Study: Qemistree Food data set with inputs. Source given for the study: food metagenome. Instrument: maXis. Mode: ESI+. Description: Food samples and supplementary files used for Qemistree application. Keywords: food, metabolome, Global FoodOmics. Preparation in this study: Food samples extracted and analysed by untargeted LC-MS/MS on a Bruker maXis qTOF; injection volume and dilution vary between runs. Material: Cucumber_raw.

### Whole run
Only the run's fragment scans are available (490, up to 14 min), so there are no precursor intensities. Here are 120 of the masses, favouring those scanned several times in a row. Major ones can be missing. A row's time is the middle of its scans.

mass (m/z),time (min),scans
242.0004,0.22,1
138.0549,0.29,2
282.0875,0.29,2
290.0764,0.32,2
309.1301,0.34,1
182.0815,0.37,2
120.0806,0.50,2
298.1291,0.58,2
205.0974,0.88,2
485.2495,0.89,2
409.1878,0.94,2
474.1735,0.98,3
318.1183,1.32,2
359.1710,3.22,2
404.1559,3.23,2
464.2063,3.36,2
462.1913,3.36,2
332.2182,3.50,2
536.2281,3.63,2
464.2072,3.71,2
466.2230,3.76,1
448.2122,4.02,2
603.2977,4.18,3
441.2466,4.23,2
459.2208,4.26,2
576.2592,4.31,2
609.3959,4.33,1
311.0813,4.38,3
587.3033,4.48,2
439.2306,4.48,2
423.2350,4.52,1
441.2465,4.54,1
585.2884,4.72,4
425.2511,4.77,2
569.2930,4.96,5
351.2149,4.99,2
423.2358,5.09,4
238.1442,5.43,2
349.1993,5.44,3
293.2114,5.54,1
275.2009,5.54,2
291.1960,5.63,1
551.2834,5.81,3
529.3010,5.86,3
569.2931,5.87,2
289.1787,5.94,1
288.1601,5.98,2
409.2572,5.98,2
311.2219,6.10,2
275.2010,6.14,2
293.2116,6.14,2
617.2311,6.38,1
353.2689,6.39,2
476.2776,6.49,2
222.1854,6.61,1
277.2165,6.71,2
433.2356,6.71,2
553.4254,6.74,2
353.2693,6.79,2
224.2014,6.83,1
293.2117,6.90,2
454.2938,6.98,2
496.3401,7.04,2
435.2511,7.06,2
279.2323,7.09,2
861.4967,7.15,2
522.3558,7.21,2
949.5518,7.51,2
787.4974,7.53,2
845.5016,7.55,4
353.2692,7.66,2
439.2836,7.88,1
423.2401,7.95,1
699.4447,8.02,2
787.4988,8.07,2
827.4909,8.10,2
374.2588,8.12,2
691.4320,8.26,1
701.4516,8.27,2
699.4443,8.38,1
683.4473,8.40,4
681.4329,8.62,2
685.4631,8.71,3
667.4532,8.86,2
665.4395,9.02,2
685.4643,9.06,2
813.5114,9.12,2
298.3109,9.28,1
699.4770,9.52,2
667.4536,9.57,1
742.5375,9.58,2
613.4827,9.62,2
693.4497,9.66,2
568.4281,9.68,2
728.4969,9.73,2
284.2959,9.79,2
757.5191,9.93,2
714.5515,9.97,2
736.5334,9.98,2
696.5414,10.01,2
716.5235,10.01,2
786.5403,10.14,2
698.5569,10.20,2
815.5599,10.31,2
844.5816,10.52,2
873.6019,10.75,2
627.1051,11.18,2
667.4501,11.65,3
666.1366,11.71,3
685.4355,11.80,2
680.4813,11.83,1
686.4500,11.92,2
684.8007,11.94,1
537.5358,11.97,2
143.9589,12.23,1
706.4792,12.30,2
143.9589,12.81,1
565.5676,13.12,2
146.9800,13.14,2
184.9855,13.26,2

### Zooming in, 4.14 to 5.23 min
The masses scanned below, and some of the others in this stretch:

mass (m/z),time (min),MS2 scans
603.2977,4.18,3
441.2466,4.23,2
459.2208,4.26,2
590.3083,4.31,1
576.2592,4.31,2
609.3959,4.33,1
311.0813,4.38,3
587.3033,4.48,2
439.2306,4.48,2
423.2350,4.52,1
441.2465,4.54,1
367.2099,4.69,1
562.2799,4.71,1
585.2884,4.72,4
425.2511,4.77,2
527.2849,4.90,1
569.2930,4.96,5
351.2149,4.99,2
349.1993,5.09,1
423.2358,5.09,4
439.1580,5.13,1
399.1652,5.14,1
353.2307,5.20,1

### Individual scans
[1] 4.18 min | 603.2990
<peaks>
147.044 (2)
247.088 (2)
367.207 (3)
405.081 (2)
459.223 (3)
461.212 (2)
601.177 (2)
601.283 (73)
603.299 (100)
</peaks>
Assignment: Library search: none. Candidate ion formulas, none certain: C35H44N2O5P+, score 0.70. The first would be C35H43N2O5P as [M+H]+.

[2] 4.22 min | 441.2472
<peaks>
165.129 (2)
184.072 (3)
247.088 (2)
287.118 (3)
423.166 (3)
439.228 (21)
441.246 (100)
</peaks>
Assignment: Composition C21H38NaO8+; not identified further. A better scan would help confirm this.

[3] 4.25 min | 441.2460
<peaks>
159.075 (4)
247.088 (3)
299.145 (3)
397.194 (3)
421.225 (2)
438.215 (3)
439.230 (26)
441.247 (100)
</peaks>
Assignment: Composition C21H38NaO8+; not identified further. A better scan would help confirm this.

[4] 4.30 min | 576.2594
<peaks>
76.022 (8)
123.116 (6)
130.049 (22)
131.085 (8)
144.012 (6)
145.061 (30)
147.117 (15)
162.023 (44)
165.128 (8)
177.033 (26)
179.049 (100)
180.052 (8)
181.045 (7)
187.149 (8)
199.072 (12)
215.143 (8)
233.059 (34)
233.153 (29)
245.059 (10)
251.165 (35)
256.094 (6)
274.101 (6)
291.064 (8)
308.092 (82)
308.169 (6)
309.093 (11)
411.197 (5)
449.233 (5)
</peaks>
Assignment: C25H42N3O10S+; most likely C25H41N3O10S as [M+H]+. No structure assigned. (p = 0.82). Likely class: Carboxylic acids and derivatives.
Fragment ions:
- 76.022 C2H6NS+
- 123.116 C9H15+
- 130.049 C5H8NO3+
- 131.085 C10H11+
- 144.012 C5H6NO2S+
- 145.061 C5H9N2O3+
- 147.117 C11H15+
- 162.023 C5H8NO3S+
- 165.128 C11H17O+
- 181.045 C4H9N2O6+
- 187.149 C14H19+
- 199.072 C8H11N2O4+
- 215.143 C15H19O+
- 233.153 C15H21O2+
- 251.165 C15H23O3+
- 256.094 C10H14N3O5+
- 274.101 C14H16N3OS+
- 411.197 C16H31N2O10+ (C9H11NS lost)

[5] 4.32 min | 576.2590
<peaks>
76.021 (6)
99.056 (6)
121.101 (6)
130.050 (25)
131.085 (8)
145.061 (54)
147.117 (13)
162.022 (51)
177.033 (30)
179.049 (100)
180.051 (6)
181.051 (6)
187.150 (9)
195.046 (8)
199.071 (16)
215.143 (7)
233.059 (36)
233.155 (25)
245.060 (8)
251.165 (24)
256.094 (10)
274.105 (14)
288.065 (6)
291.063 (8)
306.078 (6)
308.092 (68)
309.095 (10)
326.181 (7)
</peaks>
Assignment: C25H42N3O10S+; most likely C25H41N3O10S as [M+H]+. No structure assigned. (p = 0.82). Likely class: Carboxylic acids and derivatives.
Fragment ions:
- 76.021 C2H6NS+
- 99.056 C4H7N2O+
- 121.101 C9H13+
- 130.050 C5H8NO3+
- 131.085 C10H11+
- 145.061 C5H9N2O3+
- 147.117 C11H15+
- 162.022 C5H8NO3S+
- 199.071 C8H11N2O4+
- 215.143 C15H19O+
- 251.165 C15H23O3+
- 274.105 C7H20N3O6S+
- 291.063 C10H15N2O6S+
- 306.078 C15H16NO4S+
- 326.181 C13H28NO8+

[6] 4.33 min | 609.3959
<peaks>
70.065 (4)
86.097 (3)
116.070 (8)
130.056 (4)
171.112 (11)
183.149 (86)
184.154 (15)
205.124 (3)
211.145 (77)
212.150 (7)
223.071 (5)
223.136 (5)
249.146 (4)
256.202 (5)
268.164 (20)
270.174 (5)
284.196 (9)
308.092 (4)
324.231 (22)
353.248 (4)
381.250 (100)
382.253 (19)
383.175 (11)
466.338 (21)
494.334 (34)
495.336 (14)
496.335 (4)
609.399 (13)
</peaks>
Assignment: C30H53N6O7+; most likely C30H52N6O7 as [M+H]+. No structure assigned. (p = 0.99). Likely class: Polypeptides.
Fragment ions:
- 183.149 C10H19N2O+
- 211.145 C11H19N2O2+
- 223.071 C10H11N2O4+
- 256.202 C13H26N3O2+
- 284.196 C14H26N3O3+
- 353.248 C24H33O2+
- 381.250 C19H33N4O4+
- 466.338 C24H44N5O4+ (C6H9NO3 lost)
- 494.334 C25H44N5O5+ (C5H9NO2 lost)
- 609.399 precursor

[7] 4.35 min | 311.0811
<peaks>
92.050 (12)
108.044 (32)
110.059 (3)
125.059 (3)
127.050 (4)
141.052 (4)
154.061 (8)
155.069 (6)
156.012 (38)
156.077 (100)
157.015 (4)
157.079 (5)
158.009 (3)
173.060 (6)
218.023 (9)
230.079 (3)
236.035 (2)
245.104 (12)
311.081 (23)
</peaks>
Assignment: [M+H]+ of C12H14N4O4S, probably Sulfadimethoxine, COc1cc(NS(=O)(=O)c2ccc(N)cc2)nc(OC)n1. (p = 0.79). Likely class: Benzene and substituted derivatives.
Ranked candidates for C12H14N4O4S [M+H]+:
- Sulfadimethoxine, COc1cc(NS(=O)(=O)c2ccc(N)cc2)nc(OC)n1, p=0.79
- sulphamoprine, COc1cc(OC)nc(NS(=O)(=O)c2ccc(N)cc2)n1, p=0.09
- Sulfadoxine, COc1ncnc(NS(=O)(=O)c2ccc(N)cc2)c1OC, p=0.05
- other, p=0.07
Fragment ions:
- 92.050 C6H6N+ from *c1ccc(N)cc1
- 108.044 C6H6NO+
- 127.050 C5H7N2O2+ (C7H8N2O2S lost)
- 154.061 C6H8N3O2+ from *Nc1cc(OC)nc(OC)n1
- 155.069 C8H11O3+ (C4H4N4OS lost)
- 156.012 C6H6NO2S+ from *S(=O)(=O)c1ccc(N)cc1
- 156.077 C6H10N3O2+ from *Nc1cc(OC)nc(OC)n1
- 218.023 C6H8N3O4S+ from *S(=O)(=O)Nc1cc(OC)nc(OC)n1
- 245.104 C12H13N4O2+ (H2O2S lost)
- 311.081 precursor

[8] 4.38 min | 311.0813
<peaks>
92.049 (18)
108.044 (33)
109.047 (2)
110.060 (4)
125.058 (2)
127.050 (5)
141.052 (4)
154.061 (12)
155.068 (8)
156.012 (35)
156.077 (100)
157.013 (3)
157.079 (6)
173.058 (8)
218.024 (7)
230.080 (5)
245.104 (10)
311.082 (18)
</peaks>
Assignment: [M+H]+ of C12H14N4O4S, probably Sulfadimethoxine, COc1cc(NS(=O)(=O)c2ccc(N)cc2)nc(OC)n1. (p = 0.79). Likely class: Benzene and substituted derivatives.
Ranked candidates for C12H14N4O4S [M+H]+:
- Sulfadimethoxine, COc1cc(NS(=O)(=O)c2ccc(N)cc2)nc(OC)n1, p=0.79
- sulphamoprine, COc1cc(OC)nc(NS(=O)(=O)c2ccc(N)cc2)n1, p=0.09
- Sulfadoxine, COc1ncnc(NS(=O)(=O)c2ccc(N)cc2)c1OC, p=0.05
- other, p=0.07
Fragment ions:
- 92.049 C6H6N+ from *c1ccc(N)cc1
- 108.044 C6H6NO+
- 127.050 C5H7N2O2+ (C7H8N2O2S lost)
- 154.061 C6H8N3O2+ from *Nc1cc(OC)nc(OC)n1
- 156.012 C6H6NO2S+ from *S(=O)(=O)c1ccc(N)cc1
- 156.077 C6H10N3O2+ from *Nc1cc(OC)nc(OC)n1
- 218.024 C6H8N3O4S+ from *S(=O)(=O)Nc1cc(OC)nc(OC)n1
- 245.104 C12H13N4O2+ (H2O2S lost)
- 311.082 precursor

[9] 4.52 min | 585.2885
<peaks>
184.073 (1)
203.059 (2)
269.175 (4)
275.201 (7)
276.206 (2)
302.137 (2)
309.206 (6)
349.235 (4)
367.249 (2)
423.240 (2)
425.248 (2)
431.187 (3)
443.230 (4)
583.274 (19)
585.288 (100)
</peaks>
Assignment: Best ion formula, uncertain: C27H46NaO12+.

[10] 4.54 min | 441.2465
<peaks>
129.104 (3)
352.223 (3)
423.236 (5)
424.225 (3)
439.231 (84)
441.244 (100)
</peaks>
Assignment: Composition C21H38NaO8+; not identified further. A better scan would help confirm this.

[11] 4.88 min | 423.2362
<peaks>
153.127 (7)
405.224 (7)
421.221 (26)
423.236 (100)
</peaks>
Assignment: Best ion formula, uncertain: C21H36NaO7+.

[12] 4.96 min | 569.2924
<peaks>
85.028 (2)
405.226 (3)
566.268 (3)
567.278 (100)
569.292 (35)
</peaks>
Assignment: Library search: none. Candidate ion formulas, none certain: C24H45N2O13+, score 0.26.

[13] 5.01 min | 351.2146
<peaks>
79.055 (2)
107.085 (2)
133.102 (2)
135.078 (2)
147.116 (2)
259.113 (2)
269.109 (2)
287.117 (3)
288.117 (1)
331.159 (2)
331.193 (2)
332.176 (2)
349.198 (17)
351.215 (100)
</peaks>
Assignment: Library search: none. Candidate ion formulas, none certain: C24H31S+, score 0.14. Low-mass fragments fit 147.116 C11H15+, 133.102 C10H13+, 79.055 C6H7+.

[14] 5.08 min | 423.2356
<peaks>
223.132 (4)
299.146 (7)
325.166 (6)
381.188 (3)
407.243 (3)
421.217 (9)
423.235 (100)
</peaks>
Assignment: Best ion formula, uncertain: C21H36NaO7+. A better scan would help confirm this.

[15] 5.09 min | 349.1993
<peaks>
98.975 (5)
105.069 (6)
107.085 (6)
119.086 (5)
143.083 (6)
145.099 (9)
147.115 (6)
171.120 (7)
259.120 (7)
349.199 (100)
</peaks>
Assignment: Best ion formula, uncertain: C18H30NaO5+. (p = 0.50).
Fragment ions:
- 107.085 C8H11+
- 119.086 C9H11+
- 349.199 precursor

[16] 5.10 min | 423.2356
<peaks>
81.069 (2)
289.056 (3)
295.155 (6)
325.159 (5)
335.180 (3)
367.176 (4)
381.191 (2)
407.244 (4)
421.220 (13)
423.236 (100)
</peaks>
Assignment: Best ion formula, uncertain: C21H36NaO7+.

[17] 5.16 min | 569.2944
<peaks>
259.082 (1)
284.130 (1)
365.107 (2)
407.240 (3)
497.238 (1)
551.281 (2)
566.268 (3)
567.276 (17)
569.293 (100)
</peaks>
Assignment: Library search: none. Candidate ion formulas, none certain: C28H42N4NaO7+, score 0.11. Neutral losses: C6H10O5 to 407.240.

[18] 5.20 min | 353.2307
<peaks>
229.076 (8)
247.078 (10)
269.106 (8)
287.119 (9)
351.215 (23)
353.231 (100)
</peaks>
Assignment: Best ion formula, uncertain: C18H34NaO5+.

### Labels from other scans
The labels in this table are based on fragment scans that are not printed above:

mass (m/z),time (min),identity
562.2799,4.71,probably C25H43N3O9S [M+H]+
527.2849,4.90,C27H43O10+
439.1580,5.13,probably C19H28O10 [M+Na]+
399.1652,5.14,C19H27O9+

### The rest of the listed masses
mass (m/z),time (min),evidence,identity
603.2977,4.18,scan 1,no label
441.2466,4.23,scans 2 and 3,probably C21H38NaO8+
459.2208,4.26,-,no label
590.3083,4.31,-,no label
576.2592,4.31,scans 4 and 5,probably C25H41N3O10S [M+H]+
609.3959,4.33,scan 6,probably C30H52N6O7 [M+H]+
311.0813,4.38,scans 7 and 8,"likely Sulfadimethoxine, C12H14N4O4S [M+H]+, often an added standard"
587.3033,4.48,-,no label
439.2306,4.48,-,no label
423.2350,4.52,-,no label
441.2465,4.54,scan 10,probably C21H38NaO8+
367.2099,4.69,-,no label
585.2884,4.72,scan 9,tentatively C27H46NaO12+
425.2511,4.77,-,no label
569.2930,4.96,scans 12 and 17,no label
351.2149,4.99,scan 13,no label
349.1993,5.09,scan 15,tentatively C18H30NaO5+
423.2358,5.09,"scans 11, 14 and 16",tentatively C21H36NaO7+
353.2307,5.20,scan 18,tentatively C18H34NaO5+